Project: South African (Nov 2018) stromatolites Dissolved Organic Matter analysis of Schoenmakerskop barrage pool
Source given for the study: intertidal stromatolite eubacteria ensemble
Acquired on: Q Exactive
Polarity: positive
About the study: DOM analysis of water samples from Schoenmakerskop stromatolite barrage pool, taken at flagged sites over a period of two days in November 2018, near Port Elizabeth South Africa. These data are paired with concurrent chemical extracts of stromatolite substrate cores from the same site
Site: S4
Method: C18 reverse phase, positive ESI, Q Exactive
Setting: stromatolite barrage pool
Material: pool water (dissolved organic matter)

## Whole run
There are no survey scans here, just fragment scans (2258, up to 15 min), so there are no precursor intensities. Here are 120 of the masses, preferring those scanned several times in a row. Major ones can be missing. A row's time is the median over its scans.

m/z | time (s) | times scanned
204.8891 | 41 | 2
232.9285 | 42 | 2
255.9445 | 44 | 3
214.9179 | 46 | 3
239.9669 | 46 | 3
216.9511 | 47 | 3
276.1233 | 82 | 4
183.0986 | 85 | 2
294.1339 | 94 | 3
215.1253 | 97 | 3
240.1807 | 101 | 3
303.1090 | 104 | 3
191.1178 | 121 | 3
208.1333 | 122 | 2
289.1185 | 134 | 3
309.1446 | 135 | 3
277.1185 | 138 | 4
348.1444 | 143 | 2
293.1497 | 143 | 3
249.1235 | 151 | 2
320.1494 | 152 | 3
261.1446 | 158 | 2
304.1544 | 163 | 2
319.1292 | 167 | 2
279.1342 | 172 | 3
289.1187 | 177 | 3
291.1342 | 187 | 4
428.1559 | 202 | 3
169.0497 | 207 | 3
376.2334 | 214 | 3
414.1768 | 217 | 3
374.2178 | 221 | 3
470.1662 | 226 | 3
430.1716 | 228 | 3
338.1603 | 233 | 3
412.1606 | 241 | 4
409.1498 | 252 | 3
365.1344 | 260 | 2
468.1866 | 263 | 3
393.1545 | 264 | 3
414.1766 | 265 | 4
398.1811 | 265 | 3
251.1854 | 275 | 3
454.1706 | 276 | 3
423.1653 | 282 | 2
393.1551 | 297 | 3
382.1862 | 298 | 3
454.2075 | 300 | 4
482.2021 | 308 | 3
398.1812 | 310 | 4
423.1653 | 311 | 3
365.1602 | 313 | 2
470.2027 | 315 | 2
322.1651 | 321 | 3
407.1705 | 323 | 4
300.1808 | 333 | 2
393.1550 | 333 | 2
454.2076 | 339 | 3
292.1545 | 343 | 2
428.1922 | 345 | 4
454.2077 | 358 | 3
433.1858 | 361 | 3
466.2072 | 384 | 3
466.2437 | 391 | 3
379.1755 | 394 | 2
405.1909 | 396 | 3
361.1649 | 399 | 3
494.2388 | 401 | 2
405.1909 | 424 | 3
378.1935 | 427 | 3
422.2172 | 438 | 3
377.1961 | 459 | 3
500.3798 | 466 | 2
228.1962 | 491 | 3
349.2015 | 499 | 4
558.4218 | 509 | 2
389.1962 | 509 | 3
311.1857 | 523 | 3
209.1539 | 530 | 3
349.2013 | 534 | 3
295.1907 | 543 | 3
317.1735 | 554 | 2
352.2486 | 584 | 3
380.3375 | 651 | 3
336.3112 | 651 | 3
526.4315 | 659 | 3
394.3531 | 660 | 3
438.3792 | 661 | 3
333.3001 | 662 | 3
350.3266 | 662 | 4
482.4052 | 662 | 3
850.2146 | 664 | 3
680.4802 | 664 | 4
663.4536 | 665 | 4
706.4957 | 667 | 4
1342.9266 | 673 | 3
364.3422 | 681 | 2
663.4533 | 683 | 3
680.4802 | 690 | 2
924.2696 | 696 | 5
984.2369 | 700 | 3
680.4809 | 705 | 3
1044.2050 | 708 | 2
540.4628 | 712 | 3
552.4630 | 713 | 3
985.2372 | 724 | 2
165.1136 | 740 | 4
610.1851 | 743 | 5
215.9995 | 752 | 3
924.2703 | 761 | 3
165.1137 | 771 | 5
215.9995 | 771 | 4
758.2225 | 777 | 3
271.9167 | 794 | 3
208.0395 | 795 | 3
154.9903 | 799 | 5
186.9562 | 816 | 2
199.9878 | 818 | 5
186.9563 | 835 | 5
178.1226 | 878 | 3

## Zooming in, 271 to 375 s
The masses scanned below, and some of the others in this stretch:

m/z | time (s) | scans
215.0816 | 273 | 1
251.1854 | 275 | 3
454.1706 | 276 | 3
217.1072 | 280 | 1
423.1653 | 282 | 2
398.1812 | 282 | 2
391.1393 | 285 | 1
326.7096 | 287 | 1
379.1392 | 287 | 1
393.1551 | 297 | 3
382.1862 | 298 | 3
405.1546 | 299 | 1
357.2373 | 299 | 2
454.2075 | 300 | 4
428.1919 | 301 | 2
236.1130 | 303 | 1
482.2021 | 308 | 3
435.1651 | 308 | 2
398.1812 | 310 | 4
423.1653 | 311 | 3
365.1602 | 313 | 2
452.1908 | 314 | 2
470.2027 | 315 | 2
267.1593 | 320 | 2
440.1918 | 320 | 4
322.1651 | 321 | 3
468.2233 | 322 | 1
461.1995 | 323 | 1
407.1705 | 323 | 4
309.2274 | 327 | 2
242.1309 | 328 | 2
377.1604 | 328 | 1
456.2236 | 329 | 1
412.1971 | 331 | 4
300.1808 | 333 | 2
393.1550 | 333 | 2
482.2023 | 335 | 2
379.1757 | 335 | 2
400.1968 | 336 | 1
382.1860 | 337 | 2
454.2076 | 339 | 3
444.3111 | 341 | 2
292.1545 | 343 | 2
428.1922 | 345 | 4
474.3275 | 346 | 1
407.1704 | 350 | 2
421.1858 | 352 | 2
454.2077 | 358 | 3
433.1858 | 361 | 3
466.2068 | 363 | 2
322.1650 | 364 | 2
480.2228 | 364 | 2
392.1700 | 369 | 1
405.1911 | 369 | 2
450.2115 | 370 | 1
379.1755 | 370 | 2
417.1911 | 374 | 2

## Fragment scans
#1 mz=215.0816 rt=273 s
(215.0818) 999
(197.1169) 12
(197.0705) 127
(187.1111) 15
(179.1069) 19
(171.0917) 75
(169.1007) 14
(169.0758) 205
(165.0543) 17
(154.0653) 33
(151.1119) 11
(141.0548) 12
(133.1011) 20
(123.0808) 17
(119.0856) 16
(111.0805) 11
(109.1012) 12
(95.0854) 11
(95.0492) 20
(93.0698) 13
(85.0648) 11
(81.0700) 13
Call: C12H11N2O2+; most likely C12H10N2O2 as [M+H]+. No structure assigned.
Peaks: 95.0492 C6H7O+; 119.0856 C9H11+ loss of C3N2O2; 154.0653 C11H8N+ loss of CH3NO2; 169.0758 C11H9N2+ loss of CH2O2; 171.0917 C11H11N2+ loss of CO2; 197.0705 C12H9N2O+ loss of H2O; 215.0818 precursor

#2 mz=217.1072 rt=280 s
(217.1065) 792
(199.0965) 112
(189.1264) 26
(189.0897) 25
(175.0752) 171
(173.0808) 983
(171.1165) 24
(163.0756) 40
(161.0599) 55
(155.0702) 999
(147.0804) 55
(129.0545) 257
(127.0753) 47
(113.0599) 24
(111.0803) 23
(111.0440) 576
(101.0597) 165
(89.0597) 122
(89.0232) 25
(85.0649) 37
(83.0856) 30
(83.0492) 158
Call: [M+H]+ of C10H16O5; best candidate, uncertain: Lactone G (AA-DEG), O=C1CCCCC(=O)OCCOCCO1.
Peaks: 83.0492 C5H7O+; 89.0597 C4H9O2+; 101.0597 C5H9O2+; 111.0440 C6H7O2+; 127.0753 C7H11O2+ loss of C3H6O3; 129.0545 C6H9O3+ loss of C4H8O2; 155.0702 C8H11O3+ loss of C2H6O2; 163.0756 C10H11O2+ loss of 3 H2O; 173.0808 C8H13O4+ loss of C2H4O; 199.0965 C10H15O4+ loss of H2O; 217.1065 precursor
Possible structures for C10H16O5 [M+H]+ (probability): 0.61 Lactone G (AA-DEG), O=C1CCCCC(=O)OCCOCCO1; 0.39 something else

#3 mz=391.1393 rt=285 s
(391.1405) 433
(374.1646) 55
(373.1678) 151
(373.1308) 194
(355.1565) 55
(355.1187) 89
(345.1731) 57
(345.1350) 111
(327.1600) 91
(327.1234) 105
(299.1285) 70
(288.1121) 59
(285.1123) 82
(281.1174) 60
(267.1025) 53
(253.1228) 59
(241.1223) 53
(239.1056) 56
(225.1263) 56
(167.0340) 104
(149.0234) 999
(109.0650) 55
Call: Best ion formula, uncertain: C20H23O8+. Another ion of the same compound would help confirm this.
Peaks: 109.0650 C7H9O+; 149.0234 C8H5O3+; 167.0340 C8H7O4+; 241.1223 C16H17O2+; 253.1228 C17H17O2+; 267.1025 C17H15O3+; 281.1174 C18H17O3+; 285.1123 C17H17O4+; 299.1285 C18H19O4+ loss of C2H4O4; 327.1234 C19H19O5+ loss of CH2O2 + H2O; 355.1187 C20H19O6+ loss of 2 H2O; 391.1405 precursor

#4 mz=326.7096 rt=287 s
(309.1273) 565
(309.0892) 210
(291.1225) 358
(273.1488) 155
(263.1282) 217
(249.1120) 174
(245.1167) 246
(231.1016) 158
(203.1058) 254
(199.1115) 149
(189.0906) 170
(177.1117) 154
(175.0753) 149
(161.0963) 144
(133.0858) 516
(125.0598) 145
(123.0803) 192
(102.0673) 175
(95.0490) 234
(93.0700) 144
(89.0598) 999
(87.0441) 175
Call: Fragments with one fitting formula: 125.0598 C7H9O2+, 95.0490 C6H7O+, 93.0700 C7H9+, 89.0598 C4H9O2+, 87.0441 C4H7O2+. No formula scored well. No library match.

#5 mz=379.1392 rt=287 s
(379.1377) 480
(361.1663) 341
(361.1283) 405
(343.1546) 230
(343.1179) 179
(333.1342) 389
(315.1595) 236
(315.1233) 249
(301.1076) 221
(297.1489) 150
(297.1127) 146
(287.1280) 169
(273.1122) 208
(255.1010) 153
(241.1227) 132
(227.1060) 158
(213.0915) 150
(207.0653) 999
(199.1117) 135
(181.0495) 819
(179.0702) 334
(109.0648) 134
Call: Composition C19H23O8+; not identified further.
Peaks: 109.0648 C7H9O+; 179.0702 C10H11O3+; 181.0495 C9H9O4+; 199.1117 C14H15O+; 207.0653 C11H11O4+; 213.0915 C14H13O2+; 227.1060 C15H15O2+; 241.1227 C16H17O2+; 255.1010 C16H15O3+; 273.1122 C16H17O4+; 287.1280 C17H19O4+ loss of C2H4O4; 297.1127 C18H17O4+; 301.1076 C17H17O5+ loss of C2H6O3; 315.1233 C18H19O5+ loss of CH2O2 + H2O; 333.1342 C18H21O6+ loss of CH2O2; 343.1179 C19H19O6+ loss of 2 H2O; 361.1283 C19H21O7+ loss of H2O; 379.1377 precursor

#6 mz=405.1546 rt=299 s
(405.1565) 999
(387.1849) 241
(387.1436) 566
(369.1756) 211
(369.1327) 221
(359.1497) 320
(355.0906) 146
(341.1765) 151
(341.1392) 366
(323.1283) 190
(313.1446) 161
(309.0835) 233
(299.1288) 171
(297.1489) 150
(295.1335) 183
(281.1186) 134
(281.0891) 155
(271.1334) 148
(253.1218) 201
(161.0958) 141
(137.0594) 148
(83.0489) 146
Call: Composition C21H25O8+; not identified further.
Peaks: 83.0489 C5H7O+; 137.0594 C8H9O2+; 161.0958 C11H13O+; 253.1218 C17H17O2+; 271.1334 C17H19O3+; 295.1335 C19H19O3+; 297.1489 C19H21O3+; 299.1288 C18H19O4+; 313.1446 C19H21O4+ loss of C2H4O4; 323.1283 C20H19O4+; 341.1392 C20H21O5+ loss of CH2O2 + H2O; 359.1497 C20H23O6+ loss of CH2O2; 369.1327 C21H21O6+ loss of 2 H2O; 387.1436 C21H23O7+ loss of H2O; 405.1565 precursor

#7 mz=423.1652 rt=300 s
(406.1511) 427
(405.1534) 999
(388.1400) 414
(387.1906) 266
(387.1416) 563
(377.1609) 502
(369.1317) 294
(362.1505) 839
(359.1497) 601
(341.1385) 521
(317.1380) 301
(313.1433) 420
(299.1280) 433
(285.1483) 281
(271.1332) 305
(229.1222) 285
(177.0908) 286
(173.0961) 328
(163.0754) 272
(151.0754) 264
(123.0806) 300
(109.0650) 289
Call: C21H27O9+; most likely C21H26O9 as [M+H]+. No structure assigned.
Peaks: 109.0650 C7H9O+; 151.0754 C9H11O2+; 163.0754 C10H11O2+; 173.0961 C12H13O+; 177.0908 C11H13O2+; 229.1222 C15H17O2+; 271.1332 C17H19O3+; 285.1483 C18H21O3+; 299.1280 C18H19O4+; 313.1433 C19H21O4+; 317.1380 C18H21O5+; 341.1385 C20H21O5+; 359.1497 C20H23O6+ loss of CH2O2 + H2O; 369.1317 C21H21O6+ loss of 3 H2O; 377.1609 C20H25O7+ loss of CH2O2; 405.1534 C21H25O8+ loss of H2O

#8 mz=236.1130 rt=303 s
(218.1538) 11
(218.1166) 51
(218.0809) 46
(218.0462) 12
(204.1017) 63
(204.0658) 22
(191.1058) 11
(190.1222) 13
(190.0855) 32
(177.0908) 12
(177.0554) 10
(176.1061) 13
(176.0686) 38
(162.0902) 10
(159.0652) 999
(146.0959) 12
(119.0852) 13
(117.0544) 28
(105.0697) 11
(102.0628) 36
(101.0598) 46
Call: Likely triacetin, CC(=O)OCC(COC(C)=O)OC(C)=O (C9H14O6, [M+NH4]+).
Peaks: 101.0598 C5H9O2+; 159.0652 C7H11O4+ loss of C2H7NO2
Possible structures for C9H14O6 [M+NH4]+ (probability): 0.80 triacetin, CC(=O)OCC(COC(C)=O)OC(C)=O; 0.04 1,1-diacetyloxypropan-2-yl acetate, CC(=O)OC(C)C(OC(C)=O)OC(C)=O; 0.16 something else

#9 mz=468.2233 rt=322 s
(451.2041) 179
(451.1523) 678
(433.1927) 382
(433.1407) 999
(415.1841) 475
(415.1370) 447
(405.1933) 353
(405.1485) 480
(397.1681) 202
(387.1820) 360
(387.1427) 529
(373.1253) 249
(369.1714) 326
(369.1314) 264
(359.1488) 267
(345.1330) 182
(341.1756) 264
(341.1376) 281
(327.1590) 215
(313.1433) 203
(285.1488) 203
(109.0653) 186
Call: Best ion formula, uncertain: C23H34NO9+. The call may need more than this one scan.

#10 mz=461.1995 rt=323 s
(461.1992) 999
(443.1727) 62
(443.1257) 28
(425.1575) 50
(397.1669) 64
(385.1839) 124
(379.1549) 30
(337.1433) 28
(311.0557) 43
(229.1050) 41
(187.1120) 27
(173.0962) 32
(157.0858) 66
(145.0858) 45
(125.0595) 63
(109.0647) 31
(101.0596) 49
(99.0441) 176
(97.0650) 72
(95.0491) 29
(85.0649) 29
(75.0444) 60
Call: C19H34NaO11+; most likely C19H34O11 as [M+Na]+. No structure assigned. Another ion of the same compound would help confirm this.
Peaks: 75.0444 C3H7O2+; 85.0649 C5H9O+; 95.0491 C6H7O+; 97.0650 C6H9O+; 99.0441 C5H7O2+; 101.0596 C5H9O2+; 109.0647 C7H9O+; 125.0595 C7H9O2+; 145.0858 C7H13O3+; 157.0858 C8H13O3+; 173.0962 C12H13O+; 187.1120 C13H15O+; 229.1050 C9H18NaO5+; 385.1839 C17H30NaO8+ loss of C2H4O3; 397.1669 C14H30NaO11+ loss of C5H4; 461.1992 precursor

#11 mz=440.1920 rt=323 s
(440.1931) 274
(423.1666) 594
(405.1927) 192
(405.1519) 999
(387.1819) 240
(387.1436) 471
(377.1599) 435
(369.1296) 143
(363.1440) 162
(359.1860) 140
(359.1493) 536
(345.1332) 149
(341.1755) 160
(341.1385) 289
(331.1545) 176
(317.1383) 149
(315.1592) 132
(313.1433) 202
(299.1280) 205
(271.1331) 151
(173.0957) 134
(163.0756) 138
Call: C21H30NO9+; most likely C21H26O9 as [M+NH4]+. No structure assigned.
Peaks: 163.0756 C10H11O2+; 173.0957 C12H13O+; 271.1331 C17H19O3+; 299.1280 C18H19O4+; 313.1433 C19H21O4+; 315.1592 C19H23O4+; 317.1383 C18H21O5+; 331.1545 C19H23O5+; 341.1385 C20H21O5+; 345.1332 C19H21O6+; 359.1493 C20H23O6+; 363.1440 C19H23O7+ loss of C2H7NO2; 377.1599 C20H25O7+ loss of CH5NO2; 387.1436 C21H23O7+ loss of 2 H2O + NH3; 423.1666 C21H27O9+ loss of NH3; 440.1931 precursor

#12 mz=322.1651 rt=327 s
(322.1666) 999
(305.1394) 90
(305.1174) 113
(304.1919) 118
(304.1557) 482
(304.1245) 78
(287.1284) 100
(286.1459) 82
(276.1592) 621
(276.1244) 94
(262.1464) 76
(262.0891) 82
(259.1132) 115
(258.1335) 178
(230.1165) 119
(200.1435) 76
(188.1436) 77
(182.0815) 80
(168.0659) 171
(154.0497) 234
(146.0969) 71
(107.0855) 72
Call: C17H24NO5+; most likely C17H23NO5 as [M+H]+. No structure assigned.
Peaks: 107.0855 C8H11+; 146.0969 C10H12N+; 154.0497 C7H8NO3+; 168.0659 C8H10NO3+; 182.0815 C9H12NO3+; 188.1436 C13H18N+; 200.1435 C14H18N+; 258.1335 C12H20NO5+ loss of C5H4; 276.1592 C16H22NO3+ loss of CH2O2; 287.1284 C17H19O4+ loss of H2O + NH3; 305.1394 C17H21O5+ loss of NH3; 322.1666 precursor

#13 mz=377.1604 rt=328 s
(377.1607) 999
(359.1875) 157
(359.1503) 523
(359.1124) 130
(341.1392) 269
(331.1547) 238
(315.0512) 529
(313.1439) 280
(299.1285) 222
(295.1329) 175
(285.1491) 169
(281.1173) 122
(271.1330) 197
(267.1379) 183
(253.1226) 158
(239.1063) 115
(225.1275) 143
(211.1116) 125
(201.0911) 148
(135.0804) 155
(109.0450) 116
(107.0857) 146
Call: Composition C20H25O7+; not identified further.
Peaks: 107.0857 C8H11+; 135.0804 C9H11O+; 201.0911 C13H13O2+; 211.1116 C15H15O+; 225.1275 C16H17O+; 239.1063 C16H15O2+; 253.1226 C17H17O2+; 267.1379 C18H19O2+; 271.1330 C17H19O3+; 281.1173 C18H17O3+; 285.1491 C18H21O3+ loss of C2H4O4; 295.1329 C19H19O3+; 299.1285 C18H19O4+ loss of C2H6O3; 313.1439 C19H21O4+ loss of CH2O2 + H2O; 331.1547 C19H23O5+ loss of CH2O2; 341.1392 C20H21O5+ loss of 2 H2O; 359.1503 C20H23O6+ loss of H2O; 377.1607 precursor

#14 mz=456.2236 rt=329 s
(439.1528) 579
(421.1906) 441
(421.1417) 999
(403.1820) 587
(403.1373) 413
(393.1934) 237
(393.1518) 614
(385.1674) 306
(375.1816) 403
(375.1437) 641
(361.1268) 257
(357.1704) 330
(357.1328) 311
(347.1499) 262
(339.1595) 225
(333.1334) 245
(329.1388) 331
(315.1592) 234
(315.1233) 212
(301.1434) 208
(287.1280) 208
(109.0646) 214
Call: Best ion formula, uncertain: C22H34NO9+.
Peaks: 109.0646 C7H9O+; 315.1592 C19H23O4+; 329.1388 C19H21O5+; 339.1595 C21H23O4+; 347.1499 C19H23O6+; 357.1328 C20H21O6+; 357.1704 C21H25O5+; 361.1268 C19H21O7+; 375.1437 C20H23O7+; 375.1816 C21H27O6+; 403.1820 C18H29NO9+•

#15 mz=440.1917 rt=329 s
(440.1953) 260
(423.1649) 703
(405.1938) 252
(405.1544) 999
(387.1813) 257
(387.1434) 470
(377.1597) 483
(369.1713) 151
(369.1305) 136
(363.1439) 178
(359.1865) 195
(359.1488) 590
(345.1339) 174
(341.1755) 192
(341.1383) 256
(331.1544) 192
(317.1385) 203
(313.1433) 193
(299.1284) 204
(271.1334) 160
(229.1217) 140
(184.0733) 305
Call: Neutral losses: NH3 to 423.1649, H2O + NH3 to 405.1544. Formula candidates: C21H30NO9+ 0.87. The first would be C21H26O9 as [M+NH4]+. Assuming C21H30NO9+: assigned product ions: 423.1649 C21H27O9+, 405.1544 C21H25O8+, 387.1434 C21H23O7+, 377.1597 C20H25O7+, 363.1439 C19H23O7+, 359.1488 C20H23O6+, 345.1339 C19H21O6+, 341.1383 C20H21O5+, 331.1544 C19H23O5+, 317.1385 C18H21O5+, 313.1433 C19H21O4+, 299.1284 C18H19O4+, 271.1334 C17H19O3+, 229.1217 C15H17O2+. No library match.

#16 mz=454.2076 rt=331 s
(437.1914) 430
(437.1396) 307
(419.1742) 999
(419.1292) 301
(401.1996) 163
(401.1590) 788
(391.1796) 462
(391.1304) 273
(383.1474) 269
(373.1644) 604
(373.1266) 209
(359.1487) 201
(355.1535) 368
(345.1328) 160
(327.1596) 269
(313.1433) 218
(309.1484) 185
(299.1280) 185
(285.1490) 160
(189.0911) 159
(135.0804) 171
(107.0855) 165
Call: C22H32NO9+; most likely C22H28O9 as [M+NH4]+. No structure assigned. Class: Prenol lipids.
Peaks: 107.0855 C8H11+; 135.0804 C9H11O+; 189.0911 C12H13O2+; 285.1490 C18H21O3+; 309.1484 C20H21O3+; 313.1433 C19H21O4+; 327.1596 C20H23O4+; 345.1328 C19H21O6+; 355.1535 C21H23O5+; 359.1487 C20H23O6+; 373.1644 C21H25O6+; 383.1474 C22H23O6+; 401.1590 C22H25O7+ loss of 2 H2O + NH3

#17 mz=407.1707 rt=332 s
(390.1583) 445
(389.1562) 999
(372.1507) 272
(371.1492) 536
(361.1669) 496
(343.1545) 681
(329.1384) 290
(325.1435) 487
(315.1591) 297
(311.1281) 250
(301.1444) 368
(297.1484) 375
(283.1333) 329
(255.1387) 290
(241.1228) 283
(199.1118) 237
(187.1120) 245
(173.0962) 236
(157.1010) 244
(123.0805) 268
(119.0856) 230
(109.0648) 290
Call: Neutral losses: 2 H2O to 371.1492, CH2O2 + H2O to 343.1545. Fragments with one fitting formula: 157.1010 C12H13+, 119.0856 C9H11+, 109.0648 C7H9O+. No formula scored well. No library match.

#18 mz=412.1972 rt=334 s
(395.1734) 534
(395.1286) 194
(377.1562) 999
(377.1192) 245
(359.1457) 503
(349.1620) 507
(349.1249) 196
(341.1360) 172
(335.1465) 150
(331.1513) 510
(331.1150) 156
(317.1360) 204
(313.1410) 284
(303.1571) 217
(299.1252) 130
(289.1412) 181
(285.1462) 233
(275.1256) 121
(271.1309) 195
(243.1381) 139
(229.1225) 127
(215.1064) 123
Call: Composition C20H30NO8+; not identified further. A better scan would help confirm this.

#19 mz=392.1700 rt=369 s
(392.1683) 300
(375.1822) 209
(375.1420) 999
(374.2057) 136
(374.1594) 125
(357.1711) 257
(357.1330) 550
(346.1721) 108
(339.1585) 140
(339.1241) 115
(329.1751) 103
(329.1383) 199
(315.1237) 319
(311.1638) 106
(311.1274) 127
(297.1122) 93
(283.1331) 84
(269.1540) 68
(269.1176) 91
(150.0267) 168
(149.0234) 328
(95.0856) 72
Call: C20H26NO7+; most likely C20H22O7 as [M+NH4]+. No structure assigned.

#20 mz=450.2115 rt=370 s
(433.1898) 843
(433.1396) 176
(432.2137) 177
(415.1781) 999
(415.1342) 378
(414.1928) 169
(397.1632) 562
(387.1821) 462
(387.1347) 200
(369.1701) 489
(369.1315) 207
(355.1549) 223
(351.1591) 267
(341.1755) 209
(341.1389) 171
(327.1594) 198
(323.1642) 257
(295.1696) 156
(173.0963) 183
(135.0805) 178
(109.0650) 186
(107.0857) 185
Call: Best ion formula, uncertain: C23H32NO8+.
Peaks: 107.0857 C8H11+; 109.0650 C7H9O+; 135.0805 C9H11O+; 173.0963 C12H13O+; 295.1696 C20H23O2+; 323.1642 C21H23O3+; 327.1594 C20H23O4+; 341.1389 C20H21O5+; 341.1755 C21H25O4+; 351.1591 C22H23O4+; 355.1549 C21H23O5+; 369.1701 C22H25O5+; 397.1632 C23H25O6+ loss of 2 H2O + NH3; 414.1928 C23H28NO6+ loss of 2 H2O
Possible structures for C23H28O8 [M+NH4]+ (probability): 0.22 CC1(C)OC(=O)C=CC2(C)C1CC(=O)C1(C)C2CCC2(C)C(C(=O)O)OC(=O)C3OC321; 0.78 something else

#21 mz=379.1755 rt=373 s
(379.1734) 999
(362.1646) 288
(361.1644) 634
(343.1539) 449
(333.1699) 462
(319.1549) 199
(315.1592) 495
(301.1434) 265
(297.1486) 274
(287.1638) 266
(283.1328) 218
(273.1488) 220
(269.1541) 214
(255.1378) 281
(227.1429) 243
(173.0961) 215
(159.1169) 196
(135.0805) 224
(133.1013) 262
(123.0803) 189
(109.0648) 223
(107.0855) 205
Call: Composition C20H27O7+; not identified further.
Peaks: 107.0855 C8H11+; 109.0648 C7H9O+; 133.1013 C10H13+; 135.0805 C9H11O+; 159.1169 C12H15+; 173.0961 C12H13O+; 227.1429 C16H19O+; 255.1378 C17H19O2+; 269.1541 C18H21O2+; 273.1488 C17H21O3+; 283.1328 C18H19O3+; 287.1638 C18H23O3+ loss of C2H4O4; 297.1486 C19H21O3+; 301.1434 C18H21O4+ loss of C2H6O3; 315.1592 C19H23O4+ loss of CH2O2 + H2O; 319.1549 C18H23O5+ loss of C2H4O2; 333.1699 C19H25O5+ loss of CH2O2; 343.1539 C20H23O5+ loss of 2 H2O; 361.1644 C20H25O6+ loss of H2O; 379.1734 precursor

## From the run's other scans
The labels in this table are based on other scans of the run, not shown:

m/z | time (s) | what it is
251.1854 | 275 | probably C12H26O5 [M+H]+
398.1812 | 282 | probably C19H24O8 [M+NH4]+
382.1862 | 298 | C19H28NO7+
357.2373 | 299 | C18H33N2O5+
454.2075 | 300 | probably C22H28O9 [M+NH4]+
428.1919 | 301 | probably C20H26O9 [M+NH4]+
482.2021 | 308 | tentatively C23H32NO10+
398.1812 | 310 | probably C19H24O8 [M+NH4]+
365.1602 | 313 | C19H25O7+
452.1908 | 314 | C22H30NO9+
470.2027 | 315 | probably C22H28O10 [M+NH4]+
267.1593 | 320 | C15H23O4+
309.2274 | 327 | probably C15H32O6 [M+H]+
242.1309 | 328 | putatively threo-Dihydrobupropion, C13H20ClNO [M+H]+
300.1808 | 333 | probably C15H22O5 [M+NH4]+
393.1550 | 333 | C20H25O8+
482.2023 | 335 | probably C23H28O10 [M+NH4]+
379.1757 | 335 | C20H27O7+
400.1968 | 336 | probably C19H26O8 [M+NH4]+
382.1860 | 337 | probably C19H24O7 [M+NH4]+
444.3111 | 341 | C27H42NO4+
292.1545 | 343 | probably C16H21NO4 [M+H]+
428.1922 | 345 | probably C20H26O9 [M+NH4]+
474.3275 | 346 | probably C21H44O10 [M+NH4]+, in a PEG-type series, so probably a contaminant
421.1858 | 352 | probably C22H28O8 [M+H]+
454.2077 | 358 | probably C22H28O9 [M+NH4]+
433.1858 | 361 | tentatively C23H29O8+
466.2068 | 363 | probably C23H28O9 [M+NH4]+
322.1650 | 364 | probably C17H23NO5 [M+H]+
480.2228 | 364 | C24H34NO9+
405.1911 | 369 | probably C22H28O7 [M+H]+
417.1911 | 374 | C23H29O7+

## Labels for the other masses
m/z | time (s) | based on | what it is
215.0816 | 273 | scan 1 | probably C12H10N2O2 [M+H]+
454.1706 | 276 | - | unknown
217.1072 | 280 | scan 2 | tentatively Lactone G (AA-DEG), C10H16O5 [M+H]+, usually a lab contaminant
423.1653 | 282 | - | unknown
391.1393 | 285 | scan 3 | tentatively C20H23O8+
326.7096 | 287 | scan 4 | unknown
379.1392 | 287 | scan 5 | C19H23O8+
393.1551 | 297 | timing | probably [M+H-H2O]+ of the molecule that gives 428.1919 (C20H26O9)
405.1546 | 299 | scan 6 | C21H25O8+
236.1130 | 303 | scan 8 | likely triacetin, C9H14O6 [M+NH4]+
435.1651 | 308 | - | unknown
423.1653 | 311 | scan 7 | probably C21H26O9 [M+H]+
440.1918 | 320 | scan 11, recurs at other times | probably C21H26O9 [M+NH4]+ (perhaps background, or a peak's tail)
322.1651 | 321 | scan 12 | probably C17H23NO5 [M+H]+
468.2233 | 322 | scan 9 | tentatively C23H34NO9+
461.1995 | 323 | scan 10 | probably C19H34O11 [M+Na]+
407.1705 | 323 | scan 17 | unknown
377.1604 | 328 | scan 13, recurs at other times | C20H25O7+ (perhaps background, or a peak's tail)
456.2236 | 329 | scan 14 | tentatively C22H34NO9+
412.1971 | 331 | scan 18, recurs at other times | probably C20H30NO8+ (perhaps background, or a peak's tail)
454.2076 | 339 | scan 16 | probably C22H28O9 [M+NH4]+
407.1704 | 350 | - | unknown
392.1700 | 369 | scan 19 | probably C20H22O7 [M+NH4]+
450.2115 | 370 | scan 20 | tentatively C23H32NO8+
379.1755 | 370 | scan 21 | C20H27O7+

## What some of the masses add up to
- At 301 s, 2 masses probably come from one molecule, C20H26O9: 428.1919 [M+NH4]+ and 393.1551 [M+H-H2O]+.